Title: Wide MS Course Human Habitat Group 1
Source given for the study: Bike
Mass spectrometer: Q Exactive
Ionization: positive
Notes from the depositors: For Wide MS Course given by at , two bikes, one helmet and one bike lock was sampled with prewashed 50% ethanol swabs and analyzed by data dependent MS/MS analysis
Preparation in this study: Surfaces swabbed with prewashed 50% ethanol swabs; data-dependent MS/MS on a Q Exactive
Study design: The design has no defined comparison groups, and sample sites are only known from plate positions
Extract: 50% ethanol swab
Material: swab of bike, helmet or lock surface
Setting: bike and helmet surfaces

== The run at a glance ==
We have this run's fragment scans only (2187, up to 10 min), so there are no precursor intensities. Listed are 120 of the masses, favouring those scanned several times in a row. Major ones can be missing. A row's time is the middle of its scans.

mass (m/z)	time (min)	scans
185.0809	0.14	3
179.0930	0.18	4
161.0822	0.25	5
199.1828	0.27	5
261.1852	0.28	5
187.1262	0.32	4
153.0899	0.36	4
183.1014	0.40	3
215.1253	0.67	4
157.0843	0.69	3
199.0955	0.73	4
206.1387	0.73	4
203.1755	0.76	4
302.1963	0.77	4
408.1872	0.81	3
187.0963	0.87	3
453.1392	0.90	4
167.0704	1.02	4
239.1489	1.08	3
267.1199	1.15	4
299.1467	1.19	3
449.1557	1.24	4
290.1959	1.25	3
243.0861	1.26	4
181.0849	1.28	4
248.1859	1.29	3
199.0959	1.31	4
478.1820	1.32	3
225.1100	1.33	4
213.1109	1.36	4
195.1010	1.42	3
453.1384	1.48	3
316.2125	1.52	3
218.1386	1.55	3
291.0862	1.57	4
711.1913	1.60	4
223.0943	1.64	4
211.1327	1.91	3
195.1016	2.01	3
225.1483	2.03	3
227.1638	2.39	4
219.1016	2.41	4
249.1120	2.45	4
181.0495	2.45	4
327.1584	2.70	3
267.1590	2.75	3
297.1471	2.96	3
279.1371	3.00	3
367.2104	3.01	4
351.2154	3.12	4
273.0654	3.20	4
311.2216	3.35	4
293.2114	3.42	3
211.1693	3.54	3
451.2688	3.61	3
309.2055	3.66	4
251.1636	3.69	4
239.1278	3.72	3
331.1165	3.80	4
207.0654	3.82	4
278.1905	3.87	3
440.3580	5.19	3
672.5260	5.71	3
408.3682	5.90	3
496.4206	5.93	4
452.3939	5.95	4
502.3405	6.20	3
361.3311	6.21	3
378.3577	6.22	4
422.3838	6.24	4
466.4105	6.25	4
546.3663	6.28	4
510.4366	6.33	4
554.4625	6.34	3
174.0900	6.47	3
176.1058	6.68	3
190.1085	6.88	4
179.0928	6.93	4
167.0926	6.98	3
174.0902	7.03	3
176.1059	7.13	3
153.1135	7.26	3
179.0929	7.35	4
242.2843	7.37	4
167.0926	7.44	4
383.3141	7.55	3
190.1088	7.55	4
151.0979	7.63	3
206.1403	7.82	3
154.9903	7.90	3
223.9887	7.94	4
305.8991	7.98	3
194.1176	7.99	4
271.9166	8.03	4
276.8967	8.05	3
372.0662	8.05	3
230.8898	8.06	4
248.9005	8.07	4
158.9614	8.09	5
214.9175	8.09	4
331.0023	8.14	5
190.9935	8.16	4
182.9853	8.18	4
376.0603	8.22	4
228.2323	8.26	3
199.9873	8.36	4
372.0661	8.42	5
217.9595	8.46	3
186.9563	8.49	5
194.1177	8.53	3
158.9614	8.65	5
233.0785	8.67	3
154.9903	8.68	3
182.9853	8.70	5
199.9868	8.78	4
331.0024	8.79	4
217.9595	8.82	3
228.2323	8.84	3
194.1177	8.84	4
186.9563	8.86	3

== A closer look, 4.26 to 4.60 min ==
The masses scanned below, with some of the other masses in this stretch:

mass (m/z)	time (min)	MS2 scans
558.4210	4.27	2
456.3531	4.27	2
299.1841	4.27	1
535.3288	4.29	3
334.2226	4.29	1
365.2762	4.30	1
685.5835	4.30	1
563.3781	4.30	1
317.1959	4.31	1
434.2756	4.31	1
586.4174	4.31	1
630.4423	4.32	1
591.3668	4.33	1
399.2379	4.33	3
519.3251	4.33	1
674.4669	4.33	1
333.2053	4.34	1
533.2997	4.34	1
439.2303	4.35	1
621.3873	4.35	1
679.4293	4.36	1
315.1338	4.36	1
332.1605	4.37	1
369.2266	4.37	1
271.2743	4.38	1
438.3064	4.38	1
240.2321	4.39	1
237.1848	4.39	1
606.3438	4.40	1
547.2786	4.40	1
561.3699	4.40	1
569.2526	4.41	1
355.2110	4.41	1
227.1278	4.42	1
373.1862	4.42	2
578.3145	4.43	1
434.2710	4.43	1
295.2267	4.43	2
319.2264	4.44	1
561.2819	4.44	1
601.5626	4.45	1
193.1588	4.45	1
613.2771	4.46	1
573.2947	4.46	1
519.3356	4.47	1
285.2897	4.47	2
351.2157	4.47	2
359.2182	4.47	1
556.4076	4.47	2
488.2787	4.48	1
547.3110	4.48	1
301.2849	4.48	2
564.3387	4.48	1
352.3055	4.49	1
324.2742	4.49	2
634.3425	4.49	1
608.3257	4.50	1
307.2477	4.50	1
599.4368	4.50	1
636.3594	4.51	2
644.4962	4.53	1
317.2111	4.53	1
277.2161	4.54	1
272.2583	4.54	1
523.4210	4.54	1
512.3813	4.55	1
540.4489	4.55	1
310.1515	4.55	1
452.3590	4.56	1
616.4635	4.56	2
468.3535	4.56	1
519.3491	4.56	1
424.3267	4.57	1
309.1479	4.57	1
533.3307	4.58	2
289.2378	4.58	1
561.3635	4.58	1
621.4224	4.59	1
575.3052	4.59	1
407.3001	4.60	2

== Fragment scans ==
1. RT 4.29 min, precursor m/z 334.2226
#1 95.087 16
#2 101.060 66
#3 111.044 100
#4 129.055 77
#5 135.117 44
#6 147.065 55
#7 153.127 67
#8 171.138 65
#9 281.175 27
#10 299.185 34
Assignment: C16H32NO6+; most likely C16H28O6 as [M+NH4]+. No structure assigned.
Candidates for C16H28O6 [M+NH4]+, with the chance of each: O=C(O)CCCCCCCCCOC(=O)CCCCC(=O)O (in silico): 17% | none of these: 83%
Peaks: 299.185: C16H27O5+ (loss of H2O + NH3) | 281.175: C16H25O4+ (loss of 2 H2O + NH3) | 171.138: C10H19O2+ | 153.127: C10H17O+ | 147.065: C6H11O4+ | 135.117: C10H15+ | 129.055: C6H9O3+ | 111.044: C6H7O2+ | 101.060: C5H9O2+

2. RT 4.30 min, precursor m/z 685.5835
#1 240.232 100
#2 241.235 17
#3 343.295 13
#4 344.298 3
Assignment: The ion is C38H77N4O6+.
Peaks: 343.295: C19H39N2O3+ | 240.232: C15H30NO+

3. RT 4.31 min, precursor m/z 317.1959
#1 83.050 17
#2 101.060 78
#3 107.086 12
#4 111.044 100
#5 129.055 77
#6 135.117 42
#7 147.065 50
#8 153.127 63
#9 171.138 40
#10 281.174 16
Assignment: Comes out with scan 1, and the two masses fit one molecule, C16H28O6, as [M+NH4]+ there and [M+H]+ here. The ion is then C16H29O6+.
Peaks: 281.174: C16H25O4+ (loss of 2 H2O) | 171.138: C10H19O2+ | 153.127: C10H17O+ | 147.065: C6H11O4+ | 135.117: C10H15+ | 129.055: C6H9O3+ | 111.044: C6H7O2+ | 107.086: C8H11+ | 101.060: C5H9O2+ | 83.050: C5H7O+

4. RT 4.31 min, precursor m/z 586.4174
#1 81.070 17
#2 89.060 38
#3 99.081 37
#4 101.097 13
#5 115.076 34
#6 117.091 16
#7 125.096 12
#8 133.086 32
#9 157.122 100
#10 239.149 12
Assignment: Fragments with one fitting formula: 157.122 C9H17O2+, 133.086 C6H13O3+, 125.096 C8H13O+, 117.091 C6H13O2+, 115.076 C6H11O2+, 101.097 C6H13O+, 99.081 C6H11O+, 89.060 C4H9O2+, 81.070 C6H9+. Possible markers: 133.086 (polyethylene glycol unit), 89.060 (polyethylene glycol unit).

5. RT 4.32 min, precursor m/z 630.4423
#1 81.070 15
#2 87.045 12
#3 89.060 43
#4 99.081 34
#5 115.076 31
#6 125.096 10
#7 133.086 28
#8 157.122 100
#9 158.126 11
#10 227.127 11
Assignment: Fragments with one fitting formula: 157.122 C9H17O2+, 133.086 C6H13O3+, 125.096 C8H13O+, 115.076 C6H11O2+, 99.081 C6H11O+, 89.060 C4H9O2+, 87.045 C4H7O2+, 81.070 C6H9+. Possible markers: 133.086 (polyethylene glycol unit), 89.060 (polyethylene glycol unit). Formula candidates: C30H64NO12+, score 0.46.

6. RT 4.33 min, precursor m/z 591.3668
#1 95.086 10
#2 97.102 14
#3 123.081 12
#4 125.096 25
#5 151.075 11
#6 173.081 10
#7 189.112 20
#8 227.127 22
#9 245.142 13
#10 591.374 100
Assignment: Fragments with one fitting formula: 173.081 C8H13O4+, 125.096 C8H13O+, 123.081 C8H11O+, 97.102 C7H13+, 95.086 C7H11+.

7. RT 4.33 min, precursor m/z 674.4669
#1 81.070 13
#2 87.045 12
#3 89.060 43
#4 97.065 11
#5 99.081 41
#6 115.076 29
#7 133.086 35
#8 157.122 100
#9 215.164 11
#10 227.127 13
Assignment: C32H68NO13+; most likely C32H64O13 as [M+NH4]+. No structure assigned.
Candidates for C32H64O13 [M+NH4]+, with the chance of each: C=CCOCC(C)OCC(C)OCC(C)OCC(C)OCC(C)OCCOCCOCCOCCOCCOCCOCCO (in silico): 10% | none of these: 90%
Peaks: 227.127: C12H19O4+ | 215.164: C12H23O3+ | 157.122: C9H17O2+ | 133.086: C6H13O3+ | 115.076: C6H11O2+ | 99.081: C6H11O+ | 97.065: C6H9O+ | 89.060: C4H9O2+ | 87.045: C4H7O2+ | 81.070: C6H9+

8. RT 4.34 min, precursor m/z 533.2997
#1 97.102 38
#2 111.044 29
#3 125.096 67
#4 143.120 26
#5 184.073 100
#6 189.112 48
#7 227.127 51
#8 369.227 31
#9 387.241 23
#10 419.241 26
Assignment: Precursor loses C6H10O4 to 387.241. Fragments with one fitting formula: 125.096 C8H13O+, 111.044 C6H7O2+, 97.102 C7H13+.

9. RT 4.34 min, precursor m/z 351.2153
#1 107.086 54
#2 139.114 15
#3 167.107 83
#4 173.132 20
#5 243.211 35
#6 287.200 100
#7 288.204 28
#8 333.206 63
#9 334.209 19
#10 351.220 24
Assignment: C20H31O5+; most likely C20H30O5 as [M+H]+. No structure assigned.
Peaks: 351.220: C20H31O5+ precursor | 333.206: C20H29O4+ (loss of H2O) | 287.200: C19H27O2+ (loss of CH2O2 + H2O) | 243.211: C18H27+ | 173.132: C13H17+ | 167.107: C10H15O2+ | 107.086: C8H11+

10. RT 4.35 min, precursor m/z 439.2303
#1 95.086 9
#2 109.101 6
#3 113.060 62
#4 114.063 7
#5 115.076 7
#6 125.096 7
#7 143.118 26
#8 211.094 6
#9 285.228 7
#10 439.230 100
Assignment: C21H36NaO8+; most likely C21H36O8 as [M+Na]+. No structure assigned. A better scan would help confirm this.
Peaks: 439.230: C21H36NaO8+ precursor | 211.094: C9H16NaO4+ | 125.096: C8H13O+ | 115.076: C6H11O2+ | 113.060: C6H9O2+ | 109.101: C8H13+ | 95.086: C7H11+

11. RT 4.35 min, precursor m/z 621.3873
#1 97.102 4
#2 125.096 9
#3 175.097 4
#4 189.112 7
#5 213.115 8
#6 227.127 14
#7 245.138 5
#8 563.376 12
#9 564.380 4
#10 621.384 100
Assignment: Fragments with one fitting formula: 125.096 C8H13O+, 97.102 C7H13+.

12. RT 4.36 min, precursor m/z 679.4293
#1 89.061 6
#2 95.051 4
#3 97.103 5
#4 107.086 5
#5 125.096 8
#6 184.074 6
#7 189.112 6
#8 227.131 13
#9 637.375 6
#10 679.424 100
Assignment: Fragments with one fitting formula: 125.096 C8H13O+, 107.086 C8H11+.

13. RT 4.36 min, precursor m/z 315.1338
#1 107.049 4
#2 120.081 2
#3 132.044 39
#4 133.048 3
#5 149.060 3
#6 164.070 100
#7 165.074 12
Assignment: Likely COC(=O)Nc1ccc(Cc2ccc(NC(=O)OC)cc2)cc1 (C17H18N2O4, [M+H]+).
Candidates for C17H18N2O4 [M+H]+, with the chance of each: COC(=O)Nc1ccc(Cc2ccc(NC(=O)OC)cc2)cc1: 74% | none of these: 26%
Peaks: 164.070: C9H10NO2+ (piece *Cc1ccc(NC(=O)OC)cc1) | 132.044: C8H6NO+ | 107.049: C7H7O+

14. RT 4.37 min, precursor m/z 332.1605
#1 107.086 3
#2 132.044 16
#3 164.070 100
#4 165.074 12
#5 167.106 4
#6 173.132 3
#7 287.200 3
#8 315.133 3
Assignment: Appears at about the same time as scan 13, and the two masses fit one molecule, C17H18N2O4, as [M+H]+ there and [M+NH4]+ here. Likely COC(=O)Nc1ccc(Cc2ccc(NC(=O)OC)cc2)cc1 (C17H18N2O4, [M+NH4]+).
Candidates for C17H18N2O4 [M+NH4]+, with the chance of each: COC(=O)Nc1ccc(Cc2ccc(NC(=O)OC)cc2)cc1: 80% | none of these: 20%
Peaks: 164.070: C9H10NO2+ (piece *Cc1ccc(NC(=O)OC)cc1) | 132.044: C8H6NO+

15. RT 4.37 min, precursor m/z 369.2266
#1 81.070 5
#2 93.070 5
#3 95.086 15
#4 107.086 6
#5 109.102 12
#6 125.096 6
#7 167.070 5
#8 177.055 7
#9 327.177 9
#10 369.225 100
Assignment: Fragments with one fitting formula: 125.096 C8H13O+, 109.102 C8H13+, 107.086 C8H11+, 95.086 C7H11+, 93.070 C7H9+, 81.070 C6H9+.

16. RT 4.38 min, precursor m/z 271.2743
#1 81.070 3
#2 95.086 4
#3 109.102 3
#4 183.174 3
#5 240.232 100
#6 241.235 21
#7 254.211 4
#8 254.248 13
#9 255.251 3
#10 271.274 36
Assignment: C16H35N2O+; most likely C16H34N2O as [M+H]+. No structure assigned.
Candidates for C16H34N2O [M+H]+, with the chance of each: N-[3-(methylamino)propyl]dodecanamide, CCCCCCCCCCCC(=O)NCCCNC: 25% | none of these: 75%
Peaks: 271.274: C16H35N2O+ precursor | 254.248: C16H32NO+ (loss of NH3) | 240.232: C15H30NO+ (loss of CH5N) | 95.086: C7H11+

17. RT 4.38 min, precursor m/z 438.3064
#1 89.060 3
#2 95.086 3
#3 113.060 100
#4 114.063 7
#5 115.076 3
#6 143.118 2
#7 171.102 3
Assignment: C21H44NO8+; most likely C21H40O8 as [M+NH4]+. No structure assigned.
Peaks: 113.060: C6H9O2+

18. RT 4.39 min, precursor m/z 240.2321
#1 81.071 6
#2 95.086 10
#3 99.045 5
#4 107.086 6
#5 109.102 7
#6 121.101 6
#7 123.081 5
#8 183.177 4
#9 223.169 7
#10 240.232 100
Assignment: Best ion formula, uncertain: C15H30NO+. A better scan would help confirm this.

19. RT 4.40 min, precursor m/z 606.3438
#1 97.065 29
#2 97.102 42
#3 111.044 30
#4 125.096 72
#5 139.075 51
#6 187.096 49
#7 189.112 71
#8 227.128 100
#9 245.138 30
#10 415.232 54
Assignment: Fragments with one fitting formula: 125.096 C8H13O+, 111.044 C6H7O2+, 97.102 C7H13+, 97.065 C6H9O+.

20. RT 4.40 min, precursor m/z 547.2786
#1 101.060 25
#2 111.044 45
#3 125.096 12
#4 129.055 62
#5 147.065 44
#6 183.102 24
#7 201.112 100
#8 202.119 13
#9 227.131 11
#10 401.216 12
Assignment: Fragments with one fitting formula: 147.065 C6H11O4+, 129.055 C6H9O3+, 125.096 C8H13O+, 111.044 C6H7O2+, 101.060 C5H9O2+. Formula candidates: C25H44N2O9P+, score 0.10.

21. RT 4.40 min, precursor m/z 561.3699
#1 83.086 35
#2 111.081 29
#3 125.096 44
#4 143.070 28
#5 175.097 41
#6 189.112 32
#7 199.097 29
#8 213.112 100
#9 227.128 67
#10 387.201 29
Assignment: Fragments with one fitting formula: 143.070 C7H11O3+, 125.096 C8H13O+, 111.081 C7H11O+, 83.086 C6H11+.

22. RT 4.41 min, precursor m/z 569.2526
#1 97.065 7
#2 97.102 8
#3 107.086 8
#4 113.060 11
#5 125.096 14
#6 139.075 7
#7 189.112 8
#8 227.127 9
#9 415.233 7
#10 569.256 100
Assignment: Formula candidates: C35H37O7+, score 0.68. Top candidate: [M+H]+ of C35H36O7. Under C35H37O7+: assigned ions: 227.127 C12H19O4+, 189.112 C9H17O4+, 139.075 C8H11O2+, 125.096 C8H13O+, 113.060 C6H9O2+, 107.086 C8H11+, 97.102 C7H13+, 97.065 C6H9O+.

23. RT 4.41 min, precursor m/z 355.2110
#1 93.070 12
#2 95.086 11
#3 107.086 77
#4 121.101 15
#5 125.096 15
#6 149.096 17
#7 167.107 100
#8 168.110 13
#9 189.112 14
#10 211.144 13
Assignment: C19H31O6+; most likely C19H30O6 as [M+H]+. No structure assigned.
Peaks: 189.112: C9H17O4+ | 167.107: C10H15O2+ | 149.096: C10H13O+ | 125.096: C8H13O+ | 121.101: C9H13+ | 107.086: C8H11+ | 95.086: C7H11+ | 93.070: C7H9+

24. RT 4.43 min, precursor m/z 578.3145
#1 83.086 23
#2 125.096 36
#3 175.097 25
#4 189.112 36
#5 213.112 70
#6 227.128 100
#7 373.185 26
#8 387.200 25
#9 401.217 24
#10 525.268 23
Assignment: Best ion formula, uncertain: C27H48NO12+.
Peaks: 525.268: C27H41O10+ (loss of 2 H2O + NH3) | 401.217: C20H33O8+ | 373.185: C18H29O8+ | 227.128: C12H19O4+ | 213.112: C11H17O4+ | 189.112: C9H17O4+ | 175.097: C8H15O4+ | 125.096: C8H13O+ | 83.086: C6H11+

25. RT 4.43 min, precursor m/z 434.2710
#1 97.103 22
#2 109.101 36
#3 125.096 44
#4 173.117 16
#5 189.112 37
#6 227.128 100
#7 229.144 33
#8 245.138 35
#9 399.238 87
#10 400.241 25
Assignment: Fragments with one fitting formula: 173.117 C9H17O3+, 125.096 C8H13O+, 109.101 C8H13+.

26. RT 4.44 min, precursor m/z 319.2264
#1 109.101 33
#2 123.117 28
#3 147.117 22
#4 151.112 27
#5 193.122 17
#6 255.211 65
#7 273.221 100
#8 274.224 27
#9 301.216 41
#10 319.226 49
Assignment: The ion is C20H31O3+.
Peaks: 319.226: C20H31O3+ precursor | 301.216: C20H29O2+ (loss of H2O) | 273.221: C19H29O+ (loss of CH2O2) | 255.211: C19H27+ (loss of CH2O2 + H2O) | 193.122: C12H17O2+ | 151.112: C10H15O+ | 147.117: C11H15+ | 123.117: C9H15+ | 109.101: C8H13+

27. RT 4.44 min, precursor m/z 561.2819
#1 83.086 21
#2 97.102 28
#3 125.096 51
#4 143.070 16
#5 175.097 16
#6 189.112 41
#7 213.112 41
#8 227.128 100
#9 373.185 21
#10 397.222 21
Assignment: Formula candidates: C27H46O10P+, score 0.78. Under C27H46O10P+: fragments: 397.222 C21H33O7+, 227.128 C12H19O4+, 213.112 C11H17O4+, 189.112 C9H17O4+, 175.097 C8H15O4+, 143.070 C7H11O3+, 125.096 C8H13O+, 97.102 C7H13+, 83.086 C6H11+.

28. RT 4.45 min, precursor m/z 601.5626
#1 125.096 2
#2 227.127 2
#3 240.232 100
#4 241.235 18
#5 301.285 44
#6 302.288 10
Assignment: Best ion formula, uncertain: C34H73N4O4+.
Peaks: 301.285: C17H37N2O2+ | 240.232: C15H30NO+

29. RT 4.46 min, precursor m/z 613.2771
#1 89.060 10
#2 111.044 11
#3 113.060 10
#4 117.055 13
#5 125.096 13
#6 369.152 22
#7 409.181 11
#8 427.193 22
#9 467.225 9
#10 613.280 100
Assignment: Fragments with one fitting formula: 125.096 C8H13O+, 117.055 C5H9O3+, 113.060 C6H9O2+, 111.044 C6H7O2+, 89.060 C4H9O2+. Possible markers: 89.060 (polyethylene glycol unit).

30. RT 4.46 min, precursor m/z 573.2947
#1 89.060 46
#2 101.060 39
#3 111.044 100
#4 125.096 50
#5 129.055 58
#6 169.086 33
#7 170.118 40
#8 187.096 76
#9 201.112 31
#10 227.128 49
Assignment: Fragments with one fitting formula: 170.118 C9H16NO2+, 129.055 C6H9O3+, 125.096 C8H13O+, 111.044 C6H7O2+, 101.060 C5H9O2+, 89.060 C4H9O2+. Possible markers: 89.060 (polyethylene glycol unit).

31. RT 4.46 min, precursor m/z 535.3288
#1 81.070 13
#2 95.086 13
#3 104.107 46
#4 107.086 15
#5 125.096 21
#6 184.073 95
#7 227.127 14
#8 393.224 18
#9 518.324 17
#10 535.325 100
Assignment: Fragments with one fitting formula: 125.096 C8H13O+, 107.086 C8H11+, 104.107 C5H14NO+, 95.086 C7H11+, 81.070 C6H9+. Possible markers: 104.107 (choline).

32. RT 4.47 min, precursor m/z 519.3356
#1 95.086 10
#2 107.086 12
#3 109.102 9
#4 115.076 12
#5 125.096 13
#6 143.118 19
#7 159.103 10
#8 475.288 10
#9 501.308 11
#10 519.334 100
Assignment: Fragments with one fitting formula: 143.118 C7H15N2O+, 125.096 C8H13O+, 115.076 C6H11O2+, 109.102 C8H13+, 107.086 C8H11+, 95.086 C7H11+. Formula candidates: C28H47N4O3S+, score 0.10.

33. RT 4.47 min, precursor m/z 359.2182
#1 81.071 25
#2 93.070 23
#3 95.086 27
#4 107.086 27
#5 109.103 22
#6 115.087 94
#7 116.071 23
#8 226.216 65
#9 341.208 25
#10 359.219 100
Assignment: Best ion formula, uncertain: C20H32NaO4+. A better scan would help confirm this.

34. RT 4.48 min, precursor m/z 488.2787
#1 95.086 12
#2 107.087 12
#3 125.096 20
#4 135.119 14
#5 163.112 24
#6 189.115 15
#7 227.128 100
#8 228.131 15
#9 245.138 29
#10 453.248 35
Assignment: Fragments with one fitting formula: 163.112 C11H15O+, 125.096 C8H13O+, 95.086 C7H11+.

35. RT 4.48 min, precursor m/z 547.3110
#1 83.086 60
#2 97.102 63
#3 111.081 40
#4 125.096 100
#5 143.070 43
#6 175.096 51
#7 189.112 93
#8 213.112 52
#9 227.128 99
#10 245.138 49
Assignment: Best ion formula, uncertain: C27H47O11+.
Peaks: 245.138: C12H21O5+ | 227.128: C12H19O4+ | 213.112: C11H17O4+ | 189.112: C9H17O4+ | 175.096: C8H15O4+ | 143.070: C7H11O3+ | 125.096: C8H13O+ | 111.081: C7H11O+ | 97.102: C7H13+ | 83.086: C6H11+

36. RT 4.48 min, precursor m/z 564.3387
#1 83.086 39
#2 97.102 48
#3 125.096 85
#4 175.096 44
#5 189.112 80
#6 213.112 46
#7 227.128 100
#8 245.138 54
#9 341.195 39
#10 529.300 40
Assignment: Best ion formula, uncertain: C27H50NO11+.
Peaks: 529.300: C27H45O10+ (loss of H2O + NH3) | 341.195: C18H29O6+ | 245.138: C12H21O5+ | 227.128: C12H19O4+ | 213.112: C11H17O4+ | 189.112: C9H17O4+ | 175.096: C8H15O4+ | 125.096: C8H13O+ | 97.102: C7H13+ | 83.086: C6H11+

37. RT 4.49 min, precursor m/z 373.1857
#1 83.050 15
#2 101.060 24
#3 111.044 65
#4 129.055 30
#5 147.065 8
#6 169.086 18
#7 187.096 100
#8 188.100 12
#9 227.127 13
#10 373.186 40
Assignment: The ion is C18H29O8+.
Peaks: 373.186: C18H29O8+ precursor | 227.127: C12H19O4+ | 187.096: C9H15O4+ | 169.086: C9H13O3+ | 147.065: C6H11O4+ | 129.055: C6H9O3+ | 111.044: C6H7O2+ | 101.060: C5H9O2+ | 83.050: C5H7O+

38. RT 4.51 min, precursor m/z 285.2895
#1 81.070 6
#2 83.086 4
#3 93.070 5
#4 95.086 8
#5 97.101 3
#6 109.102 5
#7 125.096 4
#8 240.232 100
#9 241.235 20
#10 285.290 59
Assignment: Likely N-[3-(Dimethylamino)propyl]dodecanamide, CCCCCCCCCCCC(=O)NCCCN(C)C or a close isomer (C17H36N2O, [M+H]+).
Peaks: 285.290: C17H37N2O+ precursor | 240.232: C15H30NO+ (loss of C2H7N) | 109.102: C8H13+ | 95.086: C7H11+ | 93.070: C7H9+ | 83.086: C6H11+ | 81.070: C6H9+

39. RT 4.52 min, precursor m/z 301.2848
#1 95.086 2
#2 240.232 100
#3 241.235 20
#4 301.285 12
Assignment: Likely lauramidopropyl dimethylamine oxide, CCCCCCCCCCCC(=O)NCCC[N+](C)(C)[O-] or a close isomer (C17H36N2O2, [M+H]+).
Peaks: 301.285: C17H37N2O2+ precursor | 240.232: C15H30NO+ (loss of C2H7NO)

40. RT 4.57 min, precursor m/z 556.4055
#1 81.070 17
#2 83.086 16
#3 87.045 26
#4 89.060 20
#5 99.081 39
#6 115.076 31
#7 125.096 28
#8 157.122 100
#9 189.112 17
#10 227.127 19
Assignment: Formula candidates: C27H58NO10+, score 0.53. Top candidate: [M+NH4]+ of C27H54O10. Under C27H58NO10+: assigned product ions: 227.127 C12H19O4+, 189.112 C9H17O4+, 157.122 C9H17O2+, 125.096 C8H13O+, 115.076 C6H11O2+, 99.081 C6H11O+, 89.060 C4H9O2+, 87.045 C4H7O2+, 83.086 C6H11+, 81.070 C6H9+.

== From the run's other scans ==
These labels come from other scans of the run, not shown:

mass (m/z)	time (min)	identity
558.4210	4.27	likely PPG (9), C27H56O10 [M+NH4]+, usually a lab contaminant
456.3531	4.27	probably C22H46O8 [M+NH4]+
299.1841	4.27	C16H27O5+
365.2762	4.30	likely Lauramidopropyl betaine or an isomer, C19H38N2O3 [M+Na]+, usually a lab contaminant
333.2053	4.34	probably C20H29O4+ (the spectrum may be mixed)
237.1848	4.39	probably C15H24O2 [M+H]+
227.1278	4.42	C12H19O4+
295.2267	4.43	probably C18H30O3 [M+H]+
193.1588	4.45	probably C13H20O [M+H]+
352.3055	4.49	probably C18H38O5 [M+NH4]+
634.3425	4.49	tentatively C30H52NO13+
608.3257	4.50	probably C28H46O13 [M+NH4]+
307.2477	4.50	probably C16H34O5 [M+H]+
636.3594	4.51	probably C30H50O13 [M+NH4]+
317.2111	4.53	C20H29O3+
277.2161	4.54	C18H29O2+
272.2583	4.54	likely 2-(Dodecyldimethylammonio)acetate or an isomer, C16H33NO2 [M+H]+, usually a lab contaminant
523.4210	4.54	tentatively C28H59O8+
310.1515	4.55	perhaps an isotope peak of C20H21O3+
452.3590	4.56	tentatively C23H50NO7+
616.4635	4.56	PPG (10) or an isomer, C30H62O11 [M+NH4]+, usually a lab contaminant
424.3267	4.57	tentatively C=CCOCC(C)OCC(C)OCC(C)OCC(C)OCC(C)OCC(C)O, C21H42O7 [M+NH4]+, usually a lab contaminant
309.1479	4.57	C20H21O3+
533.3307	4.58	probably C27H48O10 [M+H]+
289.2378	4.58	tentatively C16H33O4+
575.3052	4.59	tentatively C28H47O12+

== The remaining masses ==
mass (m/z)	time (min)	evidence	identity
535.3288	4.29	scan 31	not assigned
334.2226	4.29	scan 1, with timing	probably [M+NH4]+ of the molecule that gives 317.1959 (C16H28O6)
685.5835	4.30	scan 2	C38H77N4O6+
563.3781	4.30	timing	probably [M+Na]+ of the molecule that gives 558.4210 (likely PPG (9)), usually a lab contaminant
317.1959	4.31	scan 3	probably C16H28O6 [M+H]+
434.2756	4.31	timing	probably [M+NH4]+ of the molecule that gives 439.2303 (C21H36O8)
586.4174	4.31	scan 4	not assigned
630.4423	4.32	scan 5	not assigned
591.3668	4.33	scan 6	not assigned
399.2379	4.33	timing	probably [M+H-H2O]+ of the molecule that gives 439.2303 (C21H36O8)
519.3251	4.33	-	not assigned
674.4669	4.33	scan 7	probably C32H64O13 [M+NH4]+
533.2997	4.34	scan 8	not assigned
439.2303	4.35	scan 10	probably C21H36O8 [M+Na]+
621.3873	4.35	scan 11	not assigned
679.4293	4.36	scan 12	not assigned
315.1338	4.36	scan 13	likely COC(=O)Nc1ccc(Cc2ccc(NC(=O)OC)cc2)cc1, C17H18N2O4 [M+H]+, usually a lab contaminant
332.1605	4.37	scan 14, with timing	probably [M+NH4]+ of the molecule that gives 315.1338 (likely COC(=O)Nc1ccc(Cc2ccc(NC(=O)OC)cc2)cc1), usually a lab contaminant
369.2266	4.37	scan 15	not assigned
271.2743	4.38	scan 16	probably C16H34N2O [M+H]+
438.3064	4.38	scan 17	probably C21H40O8 [M+NH4]+
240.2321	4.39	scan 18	tentatively C15H30NO+
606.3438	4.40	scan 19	not assigned
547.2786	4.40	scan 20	not assigned
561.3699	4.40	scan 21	not assigned
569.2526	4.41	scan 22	not assigned
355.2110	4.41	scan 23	probably C19H30O6 [M+H]+
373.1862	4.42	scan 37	C18H29O8+
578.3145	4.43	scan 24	tentatively C27H48NO12+
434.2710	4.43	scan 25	not assigned
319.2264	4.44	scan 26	C20H31O3+
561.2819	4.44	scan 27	not assigned
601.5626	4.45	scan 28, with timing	probably [2M+H]+ of the molecule that gives 301.2849 (likely lauramidopropyl dimethylamine oxide or an isomer), usually a lab contaminant
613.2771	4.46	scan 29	not assigned
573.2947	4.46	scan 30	not assigned
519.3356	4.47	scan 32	not assigned
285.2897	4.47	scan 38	likely N-[3-(Dimethylamino)propyl]dodecanamide or an isomer, C17H36N2O [M+H]+, usually a lab contaminant
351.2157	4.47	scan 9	probably C20H30O5 [M+H]+
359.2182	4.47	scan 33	tentatively C20H32NaO4+
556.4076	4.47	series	likely a PEG-type polymer or detergent, in a series with steps of C2H4O
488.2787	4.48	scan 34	not assigned
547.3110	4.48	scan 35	tentatively C27H47O11+
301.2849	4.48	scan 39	likely lauramidopropyl dimethylamine oxide or an isomer, C17H36N2O2 [M+H]+, usually a lab contaminant
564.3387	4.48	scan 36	tentatively C27H50NO11+
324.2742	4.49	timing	probably [M+NH4]+ of the molecule that gives 307.2477 (C16H34O5)
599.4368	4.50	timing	probably [M+H]+ of the molecule that gives 616.4635 (PPG (10) or an isomer), usually a lab contaminant
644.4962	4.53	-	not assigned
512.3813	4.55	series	likely a PEG-type polymer or detergent, in a series with steps of C2H4O
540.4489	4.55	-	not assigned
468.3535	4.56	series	likely a PEG-type polymer or detergent, in a series with steps of C2H4O
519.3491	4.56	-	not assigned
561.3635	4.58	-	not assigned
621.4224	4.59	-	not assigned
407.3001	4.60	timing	probably [M+H]+ of the molecule that gives 424.3267 (tentatively C=CCOCC(C)OCC(C)OCC(C)OCC(C)OCC(C)OCC(C)O), usually a lab contaminant

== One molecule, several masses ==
- At 4.27 min, 2 masses probably come from one molecule, likely PPG (9) (C27H56O10), usually a lab contaminant: 558.4210 [M+NH4]+ and 563.3781 [M+Na]+.
- At 4.31 min, 2 masses probably come from one molecule, C16H28O6: 317.1959 [M+H]+ and 334.2226 [M+NH4]+.
- At 4.35 min, 3 masses probably come from one molecule, C21H36O8: 439.2303 [M+Na]+, 434.2756 [M+NH4]+ and 399.2379 [M+H-H2O]+.
- At 4.36 min, 2 masses probably come from one molecule, likely COC(=O)Nc1ccc(Cc2ccc(NC(=O)OC)cc2)cc1 (C17H18N2O4), usually a lab contaminant: 315.1338 [M+H]+ and 332.1605 [M+NH4]+.
- At 4.48 min, 2 masses probably come from one molecule, likely lauramidopropyl dimethylamine oxide or an isomer (C17H36N2O2), usually a lab contaminant: 301.2849 [M+H]+ and 601.5626 [2M+H]+.
- At 4.50 min, 2 masses probably come from one molecule, C16H34O5: 307.2477 [M+H]+ and 324.2742 [M+NH4]+.
- At 4.56 min, 2 masses probably come from one molecule, PPG (10) or an isomer (C30H62O11), usually a lab contaminant: 616.4635 [M+NH4]+ and 599.4368 [M+H]+.
- At 4.57 min, 2 masses probably come from one molecule, tentatively C=CCOCC(C)OCC(C)OCC(C)OCC(C)OCC(C)OCC(C)O (C21H42O7), usually a lab contaminant: 424.3267 [M+NH4]+ and 407.3001 [M+H]+.